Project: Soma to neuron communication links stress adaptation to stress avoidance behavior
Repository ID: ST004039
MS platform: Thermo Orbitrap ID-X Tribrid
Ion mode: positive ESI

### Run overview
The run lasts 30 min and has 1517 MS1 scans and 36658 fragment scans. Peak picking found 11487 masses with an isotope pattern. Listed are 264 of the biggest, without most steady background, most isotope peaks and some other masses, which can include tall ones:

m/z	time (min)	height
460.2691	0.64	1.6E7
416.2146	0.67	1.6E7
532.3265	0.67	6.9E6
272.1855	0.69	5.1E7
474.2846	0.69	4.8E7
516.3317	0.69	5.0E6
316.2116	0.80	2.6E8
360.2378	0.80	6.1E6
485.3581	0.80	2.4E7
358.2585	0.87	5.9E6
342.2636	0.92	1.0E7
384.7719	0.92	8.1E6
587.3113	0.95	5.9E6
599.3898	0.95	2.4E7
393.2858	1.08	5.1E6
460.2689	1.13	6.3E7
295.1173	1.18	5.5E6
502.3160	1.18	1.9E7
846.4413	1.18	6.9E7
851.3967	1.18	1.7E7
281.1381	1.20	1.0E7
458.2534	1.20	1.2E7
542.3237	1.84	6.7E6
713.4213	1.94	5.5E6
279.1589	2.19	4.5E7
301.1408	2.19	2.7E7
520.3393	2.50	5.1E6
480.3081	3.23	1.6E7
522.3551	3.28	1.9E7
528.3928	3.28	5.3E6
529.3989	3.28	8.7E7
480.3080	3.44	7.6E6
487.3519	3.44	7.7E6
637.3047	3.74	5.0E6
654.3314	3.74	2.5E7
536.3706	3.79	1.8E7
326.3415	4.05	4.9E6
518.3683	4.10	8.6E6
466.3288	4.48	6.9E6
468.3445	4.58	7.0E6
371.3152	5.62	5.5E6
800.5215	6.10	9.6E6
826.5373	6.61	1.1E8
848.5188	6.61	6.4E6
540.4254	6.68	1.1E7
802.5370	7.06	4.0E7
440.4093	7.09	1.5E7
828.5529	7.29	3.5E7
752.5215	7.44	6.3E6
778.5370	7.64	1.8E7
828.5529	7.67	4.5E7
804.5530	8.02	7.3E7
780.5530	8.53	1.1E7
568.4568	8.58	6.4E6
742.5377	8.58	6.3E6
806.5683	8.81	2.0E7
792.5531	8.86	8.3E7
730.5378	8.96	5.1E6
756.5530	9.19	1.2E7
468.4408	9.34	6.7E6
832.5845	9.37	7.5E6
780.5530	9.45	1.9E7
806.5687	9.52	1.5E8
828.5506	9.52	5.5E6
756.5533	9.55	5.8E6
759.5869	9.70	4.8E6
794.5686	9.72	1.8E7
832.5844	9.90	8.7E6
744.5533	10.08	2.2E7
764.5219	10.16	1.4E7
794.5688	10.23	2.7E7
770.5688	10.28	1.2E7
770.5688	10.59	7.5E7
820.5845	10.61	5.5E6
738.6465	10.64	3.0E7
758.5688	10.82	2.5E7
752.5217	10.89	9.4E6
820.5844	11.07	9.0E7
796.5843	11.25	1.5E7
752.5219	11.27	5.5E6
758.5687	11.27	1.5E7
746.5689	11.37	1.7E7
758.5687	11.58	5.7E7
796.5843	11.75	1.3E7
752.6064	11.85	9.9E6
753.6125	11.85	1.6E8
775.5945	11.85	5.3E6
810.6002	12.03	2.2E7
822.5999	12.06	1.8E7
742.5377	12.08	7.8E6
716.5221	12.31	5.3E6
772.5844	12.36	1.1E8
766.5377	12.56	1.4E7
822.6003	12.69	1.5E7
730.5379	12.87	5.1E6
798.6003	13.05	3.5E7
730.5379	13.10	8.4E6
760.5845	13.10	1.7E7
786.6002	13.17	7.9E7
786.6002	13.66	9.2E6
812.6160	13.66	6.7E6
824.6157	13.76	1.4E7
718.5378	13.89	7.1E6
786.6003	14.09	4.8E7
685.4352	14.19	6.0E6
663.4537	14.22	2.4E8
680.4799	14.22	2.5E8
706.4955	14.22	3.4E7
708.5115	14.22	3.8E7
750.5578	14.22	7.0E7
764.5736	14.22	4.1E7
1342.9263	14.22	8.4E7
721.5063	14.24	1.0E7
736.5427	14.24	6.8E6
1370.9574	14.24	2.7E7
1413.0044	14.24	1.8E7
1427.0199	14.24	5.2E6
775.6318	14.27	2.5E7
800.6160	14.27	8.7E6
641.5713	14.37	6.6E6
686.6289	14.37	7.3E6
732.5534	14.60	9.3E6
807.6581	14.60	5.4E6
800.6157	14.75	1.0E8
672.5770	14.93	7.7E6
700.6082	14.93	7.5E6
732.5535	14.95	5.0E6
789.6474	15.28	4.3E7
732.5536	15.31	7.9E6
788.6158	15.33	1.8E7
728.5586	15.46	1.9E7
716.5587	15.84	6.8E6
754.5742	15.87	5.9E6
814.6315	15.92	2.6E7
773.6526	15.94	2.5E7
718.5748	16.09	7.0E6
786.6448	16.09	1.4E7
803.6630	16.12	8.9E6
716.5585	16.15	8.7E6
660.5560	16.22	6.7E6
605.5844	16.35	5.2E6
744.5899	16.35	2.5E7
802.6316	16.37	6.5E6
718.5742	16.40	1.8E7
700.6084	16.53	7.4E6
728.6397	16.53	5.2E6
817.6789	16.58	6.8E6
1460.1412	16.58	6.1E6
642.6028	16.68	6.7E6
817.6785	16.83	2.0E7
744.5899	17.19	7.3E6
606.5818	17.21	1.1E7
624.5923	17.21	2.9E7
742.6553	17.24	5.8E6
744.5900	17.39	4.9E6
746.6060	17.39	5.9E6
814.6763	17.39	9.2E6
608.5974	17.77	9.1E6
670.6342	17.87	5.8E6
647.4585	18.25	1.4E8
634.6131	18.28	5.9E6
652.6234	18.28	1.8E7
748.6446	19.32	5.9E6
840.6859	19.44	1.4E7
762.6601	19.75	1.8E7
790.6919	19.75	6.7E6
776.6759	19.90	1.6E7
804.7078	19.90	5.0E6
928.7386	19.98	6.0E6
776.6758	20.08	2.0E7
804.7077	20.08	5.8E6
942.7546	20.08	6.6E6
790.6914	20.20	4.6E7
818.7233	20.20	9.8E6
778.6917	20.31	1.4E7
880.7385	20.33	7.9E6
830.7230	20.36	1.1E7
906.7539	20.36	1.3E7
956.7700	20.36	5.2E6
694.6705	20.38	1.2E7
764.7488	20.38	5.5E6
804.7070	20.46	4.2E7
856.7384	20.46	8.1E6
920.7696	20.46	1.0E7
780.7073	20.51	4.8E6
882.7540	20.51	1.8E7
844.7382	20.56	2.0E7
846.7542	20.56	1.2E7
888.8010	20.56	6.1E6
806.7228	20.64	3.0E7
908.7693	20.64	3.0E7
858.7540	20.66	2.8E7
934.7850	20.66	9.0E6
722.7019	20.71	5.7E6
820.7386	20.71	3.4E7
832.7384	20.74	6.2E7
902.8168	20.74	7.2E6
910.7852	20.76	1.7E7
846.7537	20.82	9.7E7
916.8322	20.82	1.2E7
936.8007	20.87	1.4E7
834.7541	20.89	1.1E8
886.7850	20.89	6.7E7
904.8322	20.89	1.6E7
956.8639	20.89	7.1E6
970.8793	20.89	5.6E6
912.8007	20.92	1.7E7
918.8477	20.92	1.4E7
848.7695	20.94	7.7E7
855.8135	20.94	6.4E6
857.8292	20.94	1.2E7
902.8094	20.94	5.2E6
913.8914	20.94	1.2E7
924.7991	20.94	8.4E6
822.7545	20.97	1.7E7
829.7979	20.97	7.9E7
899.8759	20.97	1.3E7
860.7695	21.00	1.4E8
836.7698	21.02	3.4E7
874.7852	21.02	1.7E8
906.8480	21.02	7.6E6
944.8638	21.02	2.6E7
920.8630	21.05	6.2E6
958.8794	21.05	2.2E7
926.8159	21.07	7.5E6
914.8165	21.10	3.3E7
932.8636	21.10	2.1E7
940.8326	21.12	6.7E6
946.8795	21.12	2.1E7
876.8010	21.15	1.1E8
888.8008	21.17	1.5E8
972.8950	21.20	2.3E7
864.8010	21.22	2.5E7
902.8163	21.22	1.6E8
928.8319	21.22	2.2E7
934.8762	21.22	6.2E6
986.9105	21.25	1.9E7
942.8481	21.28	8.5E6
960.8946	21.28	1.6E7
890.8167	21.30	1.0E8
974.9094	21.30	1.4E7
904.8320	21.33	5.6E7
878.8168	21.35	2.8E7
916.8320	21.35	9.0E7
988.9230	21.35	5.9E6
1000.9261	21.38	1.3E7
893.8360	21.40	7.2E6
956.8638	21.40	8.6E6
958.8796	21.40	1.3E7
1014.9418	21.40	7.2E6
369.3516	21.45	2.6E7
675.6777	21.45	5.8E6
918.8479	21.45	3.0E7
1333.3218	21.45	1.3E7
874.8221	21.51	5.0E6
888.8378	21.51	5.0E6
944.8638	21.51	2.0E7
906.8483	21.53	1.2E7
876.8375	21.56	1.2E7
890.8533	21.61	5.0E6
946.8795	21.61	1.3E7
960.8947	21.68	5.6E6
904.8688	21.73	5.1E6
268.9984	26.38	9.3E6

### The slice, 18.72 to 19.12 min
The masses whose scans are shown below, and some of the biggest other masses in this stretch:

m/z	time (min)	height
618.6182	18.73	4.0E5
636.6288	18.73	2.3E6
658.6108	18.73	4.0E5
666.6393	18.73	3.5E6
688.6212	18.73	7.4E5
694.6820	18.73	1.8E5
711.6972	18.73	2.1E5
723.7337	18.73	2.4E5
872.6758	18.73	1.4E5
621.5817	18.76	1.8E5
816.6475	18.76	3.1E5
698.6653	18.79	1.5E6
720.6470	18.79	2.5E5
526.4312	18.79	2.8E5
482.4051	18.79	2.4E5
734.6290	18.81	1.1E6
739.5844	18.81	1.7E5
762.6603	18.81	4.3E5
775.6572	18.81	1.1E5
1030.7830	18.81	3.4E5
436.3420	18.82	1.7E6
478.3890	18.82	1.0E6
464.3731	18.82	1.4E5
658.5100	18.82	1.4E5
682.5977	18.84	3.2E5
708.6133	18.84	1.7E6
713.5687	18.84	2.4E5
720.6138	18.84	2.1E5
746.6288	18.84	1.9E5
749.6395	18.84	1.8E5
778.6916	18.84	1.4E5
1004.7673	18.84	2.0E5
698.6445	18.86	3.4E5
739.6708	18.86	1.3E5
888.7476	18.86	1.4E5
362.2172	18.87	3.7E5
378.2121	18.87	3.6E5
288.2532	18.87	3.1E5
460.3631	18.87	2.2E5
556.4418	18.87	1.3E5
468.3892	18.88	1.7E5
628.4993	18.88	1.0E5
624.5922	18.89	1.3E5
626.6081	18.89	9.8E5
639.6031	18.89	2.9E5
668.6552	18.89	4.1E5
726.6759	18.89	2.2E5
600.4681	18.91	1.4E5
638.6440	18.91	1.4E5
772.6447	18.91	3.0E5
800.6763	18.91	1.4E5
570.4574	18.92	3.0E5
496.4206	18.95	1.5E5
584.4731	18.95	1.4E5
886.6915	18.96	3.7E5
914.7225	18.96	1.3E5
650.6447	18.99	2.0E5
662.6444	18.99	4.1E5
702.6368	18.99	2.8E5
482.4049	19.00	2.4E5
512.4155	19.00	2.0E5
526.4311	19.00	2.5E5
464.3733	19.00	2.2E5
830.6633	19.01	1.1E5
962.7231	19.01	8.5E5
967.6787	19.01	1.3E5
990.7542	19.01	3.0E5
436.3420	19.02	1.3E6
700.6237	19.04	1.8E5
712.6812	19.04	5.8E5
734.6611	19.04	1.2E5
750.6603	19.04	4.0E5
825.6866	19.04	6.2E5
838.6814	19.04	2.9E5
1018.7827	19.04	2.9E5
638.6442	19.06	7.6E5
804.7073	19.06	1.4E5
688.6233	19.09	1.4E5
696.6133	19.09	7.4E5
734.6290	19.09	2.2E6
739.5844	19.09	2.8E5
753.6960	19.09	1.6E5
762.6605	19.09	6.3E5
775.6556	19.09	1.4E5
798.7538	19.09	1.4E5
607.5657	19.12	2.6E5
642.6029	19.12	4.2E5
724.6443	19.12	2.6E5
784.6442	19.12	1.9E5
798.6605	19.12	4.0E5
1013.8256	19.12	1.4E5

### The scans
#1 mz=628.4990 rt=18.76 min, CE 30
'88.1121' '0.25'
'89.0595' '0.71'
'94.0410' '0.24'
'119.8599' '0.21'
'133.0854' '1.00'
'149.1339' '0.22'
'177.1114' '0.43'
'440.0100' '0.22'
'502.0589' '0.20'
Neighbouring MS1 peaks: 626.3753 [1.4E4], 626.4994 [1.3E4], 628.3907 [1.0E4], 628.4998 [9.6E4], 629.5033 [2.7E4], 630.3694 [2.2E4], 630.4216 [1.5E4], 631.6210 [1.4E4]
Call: Ion formula C32H70NO10+; adduct and structure open. (p = 0.96). Class: Organooxygen compounds.
Peaks:
89.0595 = C4H9O2+
94.0410 = C6H6O+•
133.0854 = C6H13O3+
177.1114 = C8H17O4+

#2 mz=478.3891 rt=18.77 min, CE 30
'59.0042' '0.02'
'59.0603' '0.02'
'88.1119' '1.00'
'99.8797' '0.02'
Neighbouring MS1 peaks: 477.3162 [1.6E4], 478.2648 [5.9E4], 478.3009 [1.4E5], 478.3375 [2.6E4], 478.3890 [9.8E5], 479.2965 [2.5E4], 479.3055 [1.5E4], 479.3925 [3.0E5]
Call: Ion formula C29H52NO4+; adduct and structure open. (p = 0.93). Class: Steroids and steroid derivatives.
Peaks:
88.1119 = C5H14N+

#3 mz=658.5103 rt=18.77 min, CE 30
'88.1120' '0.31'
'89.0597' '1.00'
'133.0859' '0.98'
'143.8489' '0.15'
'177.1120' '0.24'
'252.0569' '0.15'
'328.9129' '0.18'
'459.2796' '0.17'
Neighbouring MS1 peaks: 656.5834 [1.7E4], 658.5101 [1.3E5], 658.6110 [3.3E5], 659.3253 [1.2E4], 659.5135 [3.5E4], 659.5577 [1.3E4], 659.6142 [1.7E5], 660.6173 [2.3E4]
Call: Ion formula C33H72NO11+; adduct and structure open. (p = 0.97). Class: Organooxygen compounds.
Peaks:
89.0597 = C4H9O2+
133.0859 = C6H13O3+
177.1120 = C8H17O4+
459.2796 = C20H43O11+

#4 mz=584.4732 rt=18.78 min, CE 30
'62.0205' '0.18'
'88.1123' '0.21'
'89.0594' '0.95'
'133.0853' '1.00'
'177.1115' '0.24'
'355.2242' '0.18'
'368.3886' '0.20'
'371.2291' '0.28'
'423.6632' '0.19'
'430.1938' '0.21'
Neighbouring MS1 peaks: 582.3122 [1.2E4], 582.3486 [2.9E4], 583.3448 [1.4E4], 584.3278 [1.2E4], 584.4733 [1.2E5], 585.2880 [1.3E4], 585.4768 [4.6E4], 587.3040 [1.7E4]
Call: Ion formula C30H66NO9+; adduct and structure open. (p = 0.97). Class: Organooxygen compounds.
Peaks:
89.0594 = C4H9O2+
133.0853 = C6H13O3+
177.1115 = C8H17O4+

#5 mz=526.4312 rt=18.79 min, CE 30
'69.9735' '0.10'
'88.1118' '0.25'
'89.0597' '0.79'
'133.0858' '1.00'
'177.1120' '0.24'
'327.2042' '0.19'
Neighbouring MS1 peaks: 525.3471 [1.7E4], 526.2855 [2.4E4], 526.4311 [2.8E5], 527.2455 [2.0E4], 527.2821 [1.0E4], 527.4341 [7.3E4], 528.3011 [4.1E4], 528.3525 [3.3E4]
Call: Ion formula C27H60NO8+; adduct and structure open. (p = 0.99) Class: Organooxygen compounds.

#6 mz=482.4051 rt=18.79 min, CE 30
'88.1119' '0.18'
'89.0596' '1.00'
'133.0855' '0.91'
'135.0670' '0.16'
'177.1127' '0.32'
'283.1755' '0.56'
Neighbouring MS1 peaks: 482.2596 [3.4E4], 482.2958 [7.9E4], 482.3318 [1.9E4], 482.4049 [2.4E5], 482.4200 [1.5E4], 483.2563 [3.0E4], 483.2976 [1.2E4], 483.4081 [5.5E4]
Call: Likely formula C25H52O7 ([M+NH4]+, ion C25H56NO7+). (p = 0.93). Class: Organooxygen compounds.
Peaks:
283.1755 = C12H27O7+
Structure candidates for C25H52O7 [M+NH4]+, most likely first:
CCCCCCCCCCCCCOCCOCCOCCOCCOCCOCCO, p=28%
CCCCCCCCCCCC(C)OCCOCCOCCOCCOCCOCCO (in silico), p=6%
other, p=66%

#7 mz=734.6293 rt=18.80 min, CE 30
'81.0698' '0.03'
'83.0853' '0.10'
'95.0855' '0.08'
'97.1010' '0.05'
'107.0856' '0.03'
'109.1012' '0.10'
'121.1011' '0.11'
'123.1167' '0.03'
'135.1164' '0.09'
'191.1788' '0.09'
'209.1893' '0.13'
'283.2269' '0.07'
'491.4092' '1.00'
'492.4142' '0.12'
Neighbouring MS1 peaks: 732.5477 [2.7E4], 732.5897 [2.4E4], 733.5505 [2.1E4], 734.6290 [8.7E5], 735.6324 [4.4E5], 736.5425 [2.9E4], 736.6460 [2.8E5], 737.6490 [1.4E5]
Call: Level 3: TG 42:3 | C45H80O6 | [M+NH4]+.
Peaks:
83.0853 = C6H11+
95.0855 = C7H11+
97.1010 = C7H13+
109.1012 = C8H13+
121.1011 = C9H13+
135.1164 = C10H15+
191.1788 = C14H23+
209.1893 = C14H25O+
283.2269 = C17H31O3+
491.4092 = C31H55O4+

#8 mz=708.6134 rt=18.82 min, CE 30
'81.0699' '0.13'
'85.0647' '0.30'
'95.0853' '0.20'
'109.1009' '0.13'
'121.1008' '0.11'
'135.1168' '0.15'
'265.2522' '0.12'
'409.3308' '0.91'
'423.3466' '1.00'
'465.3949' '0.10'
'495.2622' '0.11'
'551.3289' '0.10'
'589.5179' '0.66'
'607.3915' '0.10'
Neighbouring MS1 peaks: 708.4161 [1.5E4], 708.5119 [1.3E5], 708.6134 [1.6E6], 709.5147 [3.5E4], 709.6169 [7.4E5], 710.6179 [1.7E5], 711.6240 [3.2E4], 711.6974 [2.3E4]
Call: Best ion formula, uncertain: C43H82NO6+.
Peaks:
81.0699 = C6H9+
85.0647 = C5H9O+
95.0853 = C7H11+
109.1009 = C8H13+
121.1008 = C9H13+
135.1168 = C10H15+
265.2522 = C18H33O+
409.3308 = C25H45O4+
423.3466 = C26H47O4+
589.5179 = C38H69O4+

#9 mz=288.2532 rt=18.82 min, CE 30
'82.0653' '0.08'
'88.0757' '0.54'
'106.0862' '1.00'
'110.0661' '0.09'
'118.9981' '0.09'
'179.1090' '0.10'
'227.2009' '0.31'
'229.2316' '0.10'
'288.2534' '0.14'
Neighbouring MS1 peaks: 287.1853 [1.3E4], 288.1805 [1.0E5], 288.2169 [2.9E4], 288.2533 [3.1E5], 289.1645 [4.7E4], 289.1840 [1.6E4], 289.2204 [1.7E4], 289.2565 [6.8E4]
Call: [M+H]+ of C16H33NO3: Lauryl diethanolamide, CCCCCCCCCCCC(=O)N(CCO)CCO, or an isomer much like it. (p = 0.97). Class: Fatty Acyls.
Peaks:
82.0653 = C5H8N+
88.0757 = C4H10NO+
106.0862 = C4H12NO2+
227.2009 = C14H27O2+ (loss of C2H7NO)
288.2534 = C16H34NO3+ precursor
Structure candidates for C16H33NO3 [M+H]+, most likely first:
Lauryl diethanolamide, CCCCCCCCCCCC(=O)N(CCO)CCO, p=16%
other, p=84%

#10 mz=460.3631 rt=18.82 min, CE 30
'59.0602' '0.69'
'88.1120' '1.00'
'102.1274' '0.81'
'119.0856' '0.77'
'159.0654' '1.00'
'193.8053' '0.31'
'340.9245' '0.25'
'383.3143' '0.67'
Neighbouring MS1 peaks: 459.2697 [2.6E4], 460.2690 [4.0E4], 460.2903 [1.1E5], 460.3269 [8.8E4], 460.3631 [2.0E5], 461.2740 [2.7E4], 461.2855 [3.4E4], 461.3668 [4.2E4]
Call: Ion formula C25H50NO6+; adduct and structure open. (p = 0.96).
Peaks:
119.0856 = C9H11+
159.0654 = C7H11O4+
383.3143 = C23H43O4+ (loss of C2H7NO2)

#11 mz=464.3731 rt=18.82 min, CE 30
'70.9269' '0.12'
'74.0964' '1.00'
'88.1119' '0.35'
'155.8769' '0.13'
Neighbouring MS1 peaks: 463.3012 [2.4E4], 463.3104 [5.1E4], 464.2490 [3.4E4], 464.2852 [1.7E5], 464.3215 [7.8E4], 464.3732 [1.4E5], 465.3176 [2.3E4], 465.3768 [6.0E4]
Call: Ion formula C28H50NO4+; adduct and structure open. (p = 0.92).
Peaks:
74.0964 = C4H12N+
88.1119 = C5H14N+

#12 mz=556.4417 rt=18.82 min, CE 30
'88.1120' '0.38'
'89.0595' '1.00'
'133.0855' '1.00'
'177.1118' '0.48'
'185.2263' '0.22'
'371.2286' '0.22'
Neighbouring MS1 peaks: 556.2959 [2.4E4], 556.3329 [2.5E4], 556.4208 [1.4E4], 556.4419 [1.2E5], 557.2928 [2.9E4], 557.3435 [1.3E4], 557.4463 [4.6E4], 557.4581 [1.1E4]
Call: Ion formula C28H62NO9+; adduct and structure open. (p = 1.00). Class: Organooxygen compounds.
Peaks:
89.0595 = C4H9O2+
133.0855 = C6H13O3+
177.1118 = C8H17O4+
185.2263 = C13H29+

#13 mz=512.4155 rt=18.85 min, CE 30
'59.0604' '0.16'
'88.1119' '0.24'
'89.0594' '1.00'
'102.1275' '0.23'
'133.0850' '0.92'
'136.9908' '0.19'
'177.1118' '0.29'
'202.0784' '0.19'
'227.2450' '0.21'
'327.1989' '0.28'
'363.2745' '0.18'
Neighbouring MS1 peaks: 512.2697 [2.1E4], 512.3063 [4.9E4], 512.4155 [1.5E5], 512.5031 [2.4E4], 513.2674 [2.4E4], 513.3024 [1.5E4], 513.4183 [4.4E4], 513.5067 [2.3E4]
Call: Ion formula C26H58NO8+; adduct and structure open. (p = 0.99). Class: Organooxygen compounds.
Peaks:
89.0594 = C4H9O2+
133.0850 = C6H13O3+
177.1118 = C8H17O4+

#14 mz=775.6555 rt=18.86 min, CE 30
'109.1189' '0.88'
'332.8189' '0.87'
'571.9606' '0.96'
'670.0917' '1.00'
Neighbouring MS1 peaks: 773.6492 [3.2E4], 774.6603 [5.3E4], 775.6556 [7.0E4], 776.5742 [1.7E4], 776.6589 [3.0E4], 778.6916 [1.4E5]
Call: Best ion formula, uncertain: C47H87N2O6+. Another ion of the same compound would help confirm this. Much of the strong signal is not assigned to this ion.

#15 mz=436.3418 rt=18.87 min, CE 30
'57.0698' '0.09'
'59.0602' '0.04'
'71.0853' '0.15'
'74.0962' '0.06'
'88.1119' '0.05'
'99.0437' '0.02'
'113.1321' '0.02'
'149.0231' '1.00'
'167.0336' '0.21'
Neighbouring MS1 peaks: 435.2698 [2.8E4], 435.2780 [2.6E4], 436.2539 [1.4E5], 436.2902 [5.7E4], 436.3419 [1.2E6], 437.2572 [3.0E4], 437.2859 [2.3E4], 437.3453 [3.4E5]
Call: Likely formula C26H42O4 ([M+NH4]+, ion C26H46NO4+). (p = 0.97). Class: Benzene and substituted derivatives.
Peaks:
57.0698 = C4H9+
71.0853 = C5H11+
149.0231 = C8H5O3+
167.0336 = C8H7O4+

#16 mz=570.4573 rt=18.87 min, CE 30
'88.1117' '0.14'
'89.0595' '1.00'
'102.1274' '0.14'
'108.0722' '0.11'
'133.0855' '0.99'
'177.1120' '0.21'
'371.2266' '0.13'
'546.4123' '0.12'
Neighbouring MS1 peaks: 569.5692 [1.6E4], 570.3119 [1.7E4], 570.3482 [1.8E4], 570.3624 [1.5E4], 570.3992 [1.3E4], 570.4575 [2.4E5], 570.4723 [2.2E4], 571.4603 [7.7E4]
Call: Likely formula C29H60O9 ([M+NH4]+, ion C29H64NO9+). (p = 0.93). Class: Organooxygen compounds.
Peaks:
89.0595 = C4H9O2+
133.0855 = C6H13O3+
177.1120 = C8H17O4+
371.2266 = C16H35O9+
Structure candidates for C29H60O9 [M+NH4]+, most likely first:
CCCCCCCCCCCC(C)OCCOCCOCCOCCOCCOCCOCCOCCO, p=26%
CCCCCCCCCCCCCOCCOCCOCCOCCOCCOCCOCCOCCO, p=14%
CCCCCCCCCCC(CC)OCCOCCOCCOCCOCCOCCOCCOCCO (in silico), p=4%
CCCCCCC(CCCCCC)OCCOCCOCCOCCOCCOCCOCCOCCO (in silico), p=3%
other, p=53%

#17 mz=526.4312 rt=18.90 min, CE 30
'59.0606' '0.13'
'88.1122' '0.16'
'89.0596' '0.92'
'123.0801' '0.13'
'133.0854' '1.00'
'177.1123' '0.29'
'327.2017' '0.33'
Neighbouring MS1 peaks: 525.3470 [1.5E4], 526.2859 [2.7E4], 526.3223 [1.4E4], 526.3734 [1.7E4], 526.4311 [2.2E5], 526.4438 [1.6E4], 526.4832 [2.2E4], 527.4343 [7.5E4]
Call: Likely formula C27H56O8 ([M+NH4]+, ion C27H60NO8+). (p = 0.97). Class: Organooxygen compounds.
Peaks:
123.0801 = C8H11O+
327.2017 = C14H31O8+
Structure candidates for C27H56O8 [M+NH4]+, most likely first:
CCCCCCCCCCCCCOCCOCCOCCOCCOCCOCCOCCO, p=19%
CCCCCCCCCCCC(C)OCCOCCOCCOCCOCCOCCOCCO (in silico), p=10%
other, p=71%

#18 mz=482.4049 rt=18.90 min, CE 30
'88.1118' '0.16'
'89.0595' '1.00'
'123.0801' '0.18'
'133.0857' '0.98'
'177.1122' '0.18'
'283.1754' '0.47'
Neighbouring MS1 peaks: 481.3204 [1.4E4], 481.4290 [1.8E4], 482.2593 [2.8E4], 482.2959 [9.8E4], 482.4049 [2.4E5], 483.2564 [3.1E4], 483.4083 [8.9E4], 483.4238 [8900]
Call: Likely formula C25H52O7 ([M+NH4]+, ion C25H56NO7+). (p = 0.93). Class: Organooxygen compounds.
Peaks:
123.0801 = C8H11O+
283.1754 = C12H27O7+
Structure candidates for C25H52O7 [M+NH4]+, most likely first:
CCCCCCCCCCCCCOCCOCCOCCOCCOCCOCCO, p=28%
CCCCCCCCCCCC(C)OCCOCCOCCOCCOCCOCCO (in silico), p=6%
other, p=66%

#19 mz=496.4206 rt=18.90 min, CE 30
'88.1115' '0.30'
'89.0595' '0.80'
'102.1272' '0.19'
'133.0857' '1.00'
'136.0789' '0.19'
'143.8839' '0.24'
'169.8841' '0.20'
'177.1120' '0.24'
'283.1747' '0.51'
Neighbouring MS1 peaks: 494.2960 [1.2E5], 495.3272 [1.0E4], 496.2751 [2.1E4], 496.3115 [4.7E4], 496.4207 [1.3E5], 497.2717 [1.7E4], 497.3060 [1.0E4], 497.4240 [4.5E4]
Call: Ion formula C26H58NO7+; adduct and structure open. (p = 0.92).
Peaks:
283.1747 = C12H27O7+

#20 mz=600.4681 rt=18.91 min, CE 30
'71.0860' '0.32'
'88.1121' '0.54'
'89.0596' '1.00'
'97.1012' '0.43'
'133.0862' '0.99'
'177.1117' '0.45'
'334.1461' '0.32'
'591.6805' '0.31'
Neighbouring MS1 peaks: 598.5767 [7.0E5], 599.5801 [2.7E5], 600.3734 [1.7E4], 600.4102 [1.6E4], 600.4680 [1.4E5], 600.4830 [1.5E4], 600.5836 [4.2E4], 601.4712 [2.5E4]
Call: Ion formula C30H66NO10+; adduct and structure open. (p = 0.90). Class: Organooxygen compounds.
Peaks:
71.0860 = C5H11+
89.0596 = C4H9O2+
97.1012 = C7H13+
133.0862 = C6H13O3+
177.1117 = C8H17O4+

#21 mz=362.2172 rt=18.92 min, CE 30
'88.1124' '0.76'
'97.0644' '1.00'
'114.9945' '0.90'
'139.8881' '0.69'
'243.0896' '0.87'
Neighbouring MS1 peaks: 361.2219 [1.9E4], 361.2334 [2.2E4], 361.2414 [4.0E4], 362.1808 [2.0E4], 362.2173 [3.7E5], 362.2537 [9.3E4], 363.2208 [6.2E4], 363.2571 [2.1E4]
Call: Best ion formula, uncertain: C17H32NO7+. This scan alone may not settle the call. Much of the strong signal is not assigned to this ion.

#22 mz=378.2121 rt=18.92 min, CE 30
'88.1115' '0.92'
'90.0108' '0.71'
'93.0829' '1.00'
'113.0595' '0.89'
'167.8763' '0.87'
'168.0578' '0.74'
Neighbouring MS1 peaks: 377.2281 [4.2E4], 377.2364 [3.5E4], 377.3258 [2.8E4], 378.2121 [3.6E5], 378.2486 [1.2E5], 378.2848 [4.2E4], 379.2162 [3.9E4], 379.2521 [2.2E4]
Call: Ion formula C17H32NO8+; adduct and structure open. This scan alone may not settle the call.

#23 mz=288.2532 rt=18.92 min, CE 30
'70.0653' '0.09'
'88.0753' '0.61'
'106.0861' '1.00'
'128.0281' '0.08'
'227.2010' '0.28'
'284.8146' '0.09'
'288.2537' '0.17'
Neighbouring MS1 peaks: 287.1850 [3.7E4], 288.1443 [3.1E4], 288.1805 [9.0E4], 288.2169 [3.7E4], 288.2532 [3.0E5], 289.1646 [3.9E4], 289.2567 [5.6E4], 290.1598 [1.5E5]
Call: [M+H]+ of C16H33NO3: Lauryl diethanolamide, CCCCCCCCCCCC(=O)N(CCO)CCO, or an isomer much like it. (p = 0.99). Class: Fatty Acyls.
Peaks:
70.0653 = C4H8N+
88.0753 = C4H10NO+
106.0861 = C4H12NO2+
227.2010 = C14H27O2+ (loss of C2H7NO)
288.2537 = C16H34NO3+ precursor
Structure candidates for C16H33NO3 [M+H]+, most likely first:
Lauryl diethanolamide, CCCCCCCCCCCC(=O)N(CCO)CCO, p=16%
other, p=84%

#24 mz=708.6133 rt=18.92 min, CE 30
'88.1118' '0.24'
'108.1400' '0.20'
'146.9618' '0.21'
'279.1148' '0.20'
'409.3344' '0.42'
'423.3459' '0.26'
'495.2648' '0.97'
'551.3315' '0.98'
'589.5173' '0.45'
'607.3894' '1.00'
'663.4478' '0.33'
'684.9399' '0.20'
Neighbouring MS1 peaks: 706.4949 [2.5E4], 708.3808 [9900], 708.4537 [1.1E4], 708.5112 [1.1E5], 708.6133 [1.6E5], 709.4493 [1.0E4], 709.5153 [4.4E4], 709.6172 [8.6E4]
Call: Ion formula C43H82NO6+; adduct and structure open. This scan alone may not settle the call. Much of the strong signal is not assigned to this ion.

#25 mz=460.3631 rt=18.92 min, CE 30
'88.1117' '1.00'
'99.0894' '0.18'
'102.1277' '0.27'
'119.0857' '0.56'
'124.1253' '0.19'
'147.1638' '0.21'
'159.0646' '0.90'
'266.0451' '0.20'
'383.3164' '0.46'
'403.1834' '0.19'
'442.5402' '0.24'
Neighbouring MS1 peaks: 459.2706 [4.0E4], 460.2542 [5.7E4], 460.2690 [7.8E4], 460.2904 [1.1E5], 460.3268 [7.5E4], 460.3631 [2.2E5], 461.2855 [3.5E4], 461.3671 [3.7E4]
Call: Ion formula C25H50NO6+; adduct and structure open. (p = 0.96).
Peaks:
119.0857 = C9H11+
159.0646 = C7H11O4+

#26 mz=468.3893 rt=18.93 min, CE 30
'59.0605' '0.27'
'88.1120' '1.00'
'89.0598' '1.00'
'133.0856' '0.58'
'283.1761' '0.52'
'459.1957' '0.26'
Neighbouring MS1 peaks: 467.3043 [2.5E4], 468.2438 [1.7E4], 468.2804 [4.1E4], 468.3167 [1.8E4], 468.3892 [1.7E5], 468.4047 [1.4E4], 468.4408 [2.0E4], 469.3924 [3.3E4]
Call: Ion formula C24H54NO7+; adduct and structure open. (p = 0.98) Class: Organooxygen compounds.

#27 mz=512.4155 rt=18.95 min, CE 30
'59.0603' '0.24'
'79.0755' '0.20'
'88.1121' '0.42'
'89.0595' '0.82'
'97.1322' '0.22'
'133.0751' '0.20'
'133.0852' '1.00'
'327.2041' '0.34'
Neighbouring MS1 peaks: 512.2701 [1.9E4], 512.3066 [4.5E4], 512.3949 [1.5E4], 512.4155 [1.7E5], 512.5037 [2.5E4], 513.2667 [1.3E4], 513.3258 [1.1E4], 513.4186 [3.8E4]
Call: Ion formula C26H58NO8+; adduct and structure open. (p = 0.96). Class: Organooxygen compounds.
Peaks:
89.0595 = C4H9O2+
133.0852 = C6H13O3+

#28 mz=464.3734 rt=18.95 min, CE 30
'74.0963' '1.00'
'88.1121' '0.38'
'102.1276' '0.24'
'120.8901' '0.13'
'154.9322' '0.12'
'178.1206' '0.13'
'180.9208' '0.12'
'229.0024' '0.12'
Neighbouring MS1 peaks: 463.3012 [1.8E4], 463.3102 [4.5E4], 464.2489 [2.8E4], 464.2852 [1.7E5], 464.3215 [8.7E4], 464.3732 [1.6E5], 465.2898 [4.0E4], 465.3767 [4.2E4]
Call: Ion formula C28H50NO4+; adduct and structure open. (p = 0.98).
Peaks:
74.0963 = C4H12N+
88.1121 = C5H14N+
102.1276 = C6H16N+

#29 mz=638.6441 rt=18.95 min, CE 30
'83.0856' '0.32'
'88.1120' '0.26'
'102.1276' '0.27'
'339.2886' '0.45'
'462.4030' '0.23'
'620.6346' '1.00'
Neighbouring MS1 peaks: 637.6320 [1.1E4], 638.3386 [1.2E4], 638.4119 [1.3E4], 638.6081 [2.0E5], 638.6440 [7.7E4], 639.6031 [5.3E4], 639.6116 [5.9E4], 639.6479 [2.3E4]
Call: Likely formula C41H83NO3 ([M+H]+, ion C41H84NO3+). (p = 0.98). Class: Sphingolipids.
Peaks:
83.0856 = C6H11+
88.1120 = C5H14N+
102.1276 = C6H16N+
339.2886 = C21H39O3+
620.6346 = C41H82NO2+ (loss of H2O)

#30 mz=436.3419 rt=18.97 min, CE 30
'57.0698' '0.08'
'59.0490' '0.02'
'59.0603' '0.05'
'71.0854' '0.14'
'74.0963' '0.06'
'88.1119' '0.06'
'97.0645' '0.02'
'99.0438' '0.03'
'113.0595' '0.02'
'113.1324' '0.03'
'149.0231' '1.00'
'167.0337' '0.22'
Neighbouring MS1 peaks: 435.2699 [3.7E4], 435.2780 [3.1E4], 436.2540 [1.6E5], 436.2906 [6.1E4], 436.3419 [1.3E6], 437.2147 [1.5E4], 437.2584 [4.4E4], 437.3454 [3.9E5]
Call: Likely formula C26H42O4 ([M+NH4]+, ion C26H46NO4+). (p = 0.97). Class: Benzene and substituted derivatives.
Peaks:
57.0698 = C4H9+
71.0854 = C5H11+
149.0231 = C8H5O3+
167.0337 = C8H7O4+

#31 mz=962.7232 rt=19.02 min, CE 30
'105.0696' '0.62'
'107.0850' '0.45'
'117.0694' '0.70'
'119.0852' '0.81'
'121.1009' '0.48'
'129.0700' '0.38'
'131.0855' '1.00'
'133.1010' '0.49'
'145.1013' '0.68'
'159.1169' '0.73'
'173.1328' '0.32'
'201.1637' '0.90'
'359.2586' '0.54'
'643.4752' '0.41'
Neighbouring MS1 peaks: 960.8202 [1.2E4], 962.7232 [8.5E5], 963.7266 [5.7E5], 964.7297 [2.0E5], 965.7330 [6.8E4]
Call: Ion formula C63H96NO6+; adduct and structure open. (p = 0.99). Class: Glycerolipids.
Peaks:
105.0696 = C8H9+
107.0850 = C8H11+
117.0694 = C9H9+
119.0852 = C9H11+
121.1009 = C9H13+
129.0700 = C10H9+
131.0855 = C10H11+
133.1010 = C10H13+
145.1013 = C11H13+
159.1169 = C12H15+
173.1328 = C13H17+
201.1637 = C15H21+
643.4752 = C46H61NO+•

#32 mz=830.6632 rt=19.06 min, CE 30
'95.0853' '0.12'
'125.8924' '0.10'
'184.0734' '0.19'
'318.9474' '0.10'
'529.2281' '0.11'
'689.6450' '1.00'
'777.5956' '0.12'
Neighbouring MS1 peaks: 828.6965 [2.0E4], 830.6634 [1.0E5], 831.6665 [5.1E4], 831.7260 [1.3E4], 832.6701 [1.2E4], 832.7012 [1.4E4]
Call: Ion formula C47H93NO8P+; adduct and structure open. (p = 1.00). Class: Glycerophospholipids.
Peaks:
95.0853 = C7H11+
184.0734 = C5H15NO4P+
689.6450 = C45H85O4+

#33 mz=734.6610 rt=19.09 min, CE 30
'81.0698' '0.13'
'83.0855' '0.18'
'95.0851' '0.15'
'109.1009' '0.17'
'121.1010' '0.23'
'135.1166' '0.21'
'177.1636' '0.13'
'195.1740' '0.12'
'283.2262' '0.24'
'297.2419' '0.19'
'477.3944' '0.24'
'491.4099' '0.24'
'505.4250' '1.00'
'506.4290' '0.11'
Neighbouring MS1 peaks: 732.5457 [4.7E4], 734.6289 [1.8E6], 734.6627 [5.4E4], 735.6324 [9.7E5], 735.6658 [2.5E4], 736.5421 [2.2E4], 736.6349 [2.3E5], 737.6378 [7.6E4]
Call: Best ion formula, uncertain: C44H89NNaO5+. (p = 0.89) Class: Sphingolipids. Another ion of the same compound would help confirm this. The spectrum may be mixed.
Peaks:
81.0698 = C6H9+
83.0855 = C6H11+
95.0851 = C7H11+
109.1009 = C8H13+
121.1010 = C9H13+
135.1166 = C10H15+
177.1636 = C13H21+
195.1740 = C13H23O+
283.2262 = C17H31O3+
297.2419 = C18H33O3+

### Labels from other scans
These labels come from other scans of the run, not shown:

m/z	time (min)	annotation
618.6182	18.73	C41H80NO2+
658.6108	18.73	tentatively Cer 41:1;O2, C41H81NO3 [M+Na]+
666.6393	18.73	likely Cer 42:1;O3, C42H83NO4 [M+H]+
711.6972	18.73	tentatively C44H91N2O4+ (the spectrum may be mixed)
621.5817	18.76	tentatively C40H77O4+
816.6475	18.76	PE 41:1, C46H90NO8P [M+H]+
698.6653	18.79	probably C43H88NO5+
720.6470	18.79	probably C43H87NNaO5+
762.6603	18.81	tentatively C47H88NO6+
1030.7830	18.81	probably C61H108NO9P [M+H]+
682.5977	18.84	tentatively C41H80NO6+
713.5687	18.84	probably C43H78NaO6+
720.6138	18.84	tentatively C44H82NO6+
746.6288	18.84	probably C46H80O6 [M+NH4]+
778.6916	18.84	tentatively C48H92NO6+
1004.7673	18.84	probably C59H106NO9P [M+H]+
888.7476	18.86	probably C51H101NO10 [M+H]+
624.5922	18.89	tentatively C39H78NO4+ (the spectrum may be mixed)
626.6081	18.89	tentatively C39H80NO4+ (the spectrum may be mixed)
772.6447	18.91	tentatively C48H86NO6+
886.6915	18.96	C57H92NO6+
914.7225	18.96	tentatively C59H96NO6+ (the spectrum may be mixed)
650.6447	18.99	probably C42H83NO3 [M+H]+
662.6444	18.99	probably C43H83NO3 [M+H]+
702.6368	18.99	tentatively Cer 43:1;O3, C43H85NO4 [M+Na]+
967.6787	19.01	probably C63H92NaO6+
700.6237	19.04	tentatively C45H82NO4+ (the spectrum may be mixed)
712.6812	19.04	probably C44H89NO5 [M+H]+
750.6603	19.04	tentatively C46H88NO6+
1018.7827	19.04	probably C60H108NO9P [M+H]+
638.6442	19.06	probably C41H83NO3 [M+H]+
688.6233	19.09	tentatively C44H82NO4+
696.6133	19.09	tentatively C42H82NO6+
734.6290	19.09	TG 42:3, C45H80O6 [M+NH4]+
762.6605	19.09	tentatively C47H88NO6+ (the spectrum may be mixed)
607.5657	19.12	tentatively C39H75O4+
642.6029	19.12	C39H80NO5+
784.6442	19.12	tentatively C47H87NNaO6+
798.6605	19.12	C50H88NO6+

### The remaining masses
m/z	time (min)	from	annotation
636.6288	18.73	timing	probably [M+H]+ of the molecule that gives 658.6108 (tentatively Cer 41:1;O2)
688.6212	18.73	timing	probably [M+Na]+ of the molecule that gives 666.6393 (likely Cer 42:1;O3)
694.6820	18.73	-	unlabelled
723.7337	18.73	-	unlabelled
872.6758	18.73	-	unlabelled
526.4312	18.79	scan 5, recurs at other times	C27H60NO8+ (perhaps background, or a peak's tail)
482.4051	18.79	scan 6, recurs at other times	probably C25H52O7 [M+NH4]+ (perhaps background, or a peak's tail)
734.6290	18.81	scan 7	TG 42:3, C45H80O6 [M+NH4]+
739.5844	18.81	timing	probably [M+Na]+ of the molecule that gives 734.6290 (TG 42:3)
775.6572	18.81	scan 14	tentatively C47H87N2O6+ (the spectrum may be mixed)
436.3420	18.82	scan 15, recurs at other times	probably C26H42O4 [M+NH4]+ (perhaps background, or a peak's tail)
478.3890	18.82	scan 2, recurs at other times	C29H52NO4+ (perhaps background, or a peak's tail)
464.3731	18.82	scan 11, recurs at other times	C28H50NO4+ (perhaps background, or a peak's tail)
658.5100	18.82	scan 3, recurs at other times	C33H72NO11+ (perhaps background, or a peak's tail)
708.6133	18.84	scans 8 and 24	tentatively C43H82NO6+
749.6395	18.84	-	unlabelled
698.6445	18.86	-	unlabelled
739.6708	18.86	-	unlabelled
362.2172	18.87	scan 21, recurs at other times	tentatively C17H32NO7+ (the spectrum may be mixed) (perhaps background, or a peak's tail)
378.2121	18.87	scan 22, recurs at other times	probably C17H32NO8+ (perhaps background, or a peak's tail)
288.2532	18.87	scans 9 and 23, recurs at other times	Lauryl diethanolamide or an isomer, C16H33NO3 [M+H]+, usually a lab contaminant (perhaps background, or a peak's tail)
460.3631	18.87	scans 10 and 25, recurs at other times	C25H50NO6+ (perhaps background, or a peak's tail)
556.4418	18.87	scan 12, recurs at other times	C28H62NO9+ (perhaps background, or a peak's tail)
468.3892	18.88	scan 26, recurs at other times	C24H54NO7+ (perhaps background, or a peak's tail)
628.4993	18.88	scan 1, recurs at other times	C32H70NO10+ (perhaps background, or a peak's tail)
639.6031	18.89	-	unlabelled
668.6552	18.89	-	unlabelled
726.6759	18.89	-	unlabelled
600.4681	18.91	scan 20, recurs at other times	C30H66NO10+ (perhaps background, or a peak's tail)
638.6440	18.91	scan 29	probably C41H83NO3 [M+H]+
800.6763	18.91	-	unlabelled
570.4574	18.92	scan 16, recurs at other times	probably C29H60O9 [M+NH4]+ (perhaps background, or a peak's tail)
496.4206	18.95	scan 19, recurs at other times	C26H58NO7+ (perhaps background, or a peak's tail)
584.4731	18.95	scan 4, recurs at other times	C30H66NO9+ (perhaps background, or a peak's tail)
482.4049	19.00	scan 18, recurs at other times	probably C25H52O7 [M+NH4]+ (perhaps background, or a peak's tail)
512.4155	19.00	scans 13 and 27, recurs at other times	C26H58NO8+ (perhaps background, or a peak's tail)
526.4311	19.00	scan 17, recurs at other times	probably C27H56O8 [M+NH4]+ (perhaps background, or a peak's tail)
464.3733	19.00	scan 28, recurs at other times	C28H50NO4+ (perhaps background, or a peak's tail)
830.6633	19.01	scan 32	C47H93NO8P+
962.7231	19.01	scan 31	C63H96NO6+
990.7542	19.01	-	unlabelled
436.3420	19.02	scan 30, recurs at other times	probably C26H42O4 [M+NH4]+ (perhaps background, or a peak's tail)
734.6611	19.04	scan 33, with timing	probably [M+Na]+ of the molecule that gives 712.6812 (C44H89NO5)
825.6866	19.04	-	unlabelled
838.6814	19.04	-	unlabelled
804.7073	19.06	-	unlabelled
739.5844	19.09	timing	probably [M+Na]+ of the molecule that gives 734.6290 (TG 42:3)
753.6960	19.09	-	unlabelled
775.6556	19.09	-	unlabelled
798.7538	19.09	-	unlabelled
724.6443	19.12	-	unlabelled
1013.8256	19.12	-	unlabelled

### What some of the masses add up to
- At 18.73 min, 2 masses probably come from one molecule, likely Cer 42:1;O3 (C42H83NO4): 666.6393 [M+H]+ and 688.6212 [M+Na]+.
- At 18.73 min, 2 masses probably come from one molecule, tentatively Cer 41:1;O2 (C41H81NO3): 658.6108 [M+Na]+ and 636.6288 [M+H]+.
- At 18.81 min, 2 masses probably come from one molecule, TG 42:3 (C45H80O6): 734.6290 [M+NH4]+ and 739.5844 [M+Na]+.
- At 19.04 min, 2 masses probably come from one molecule, C44H89NO5: 712.6812 [M+H]+ and 734.6611 [M+Na]+.
- At 19.09 min, 2 masses probably come from one molecule, TG 42:3 (C45H80O6): 734.6290 [M+NH4]+ and 739.5844 [M+Na]+.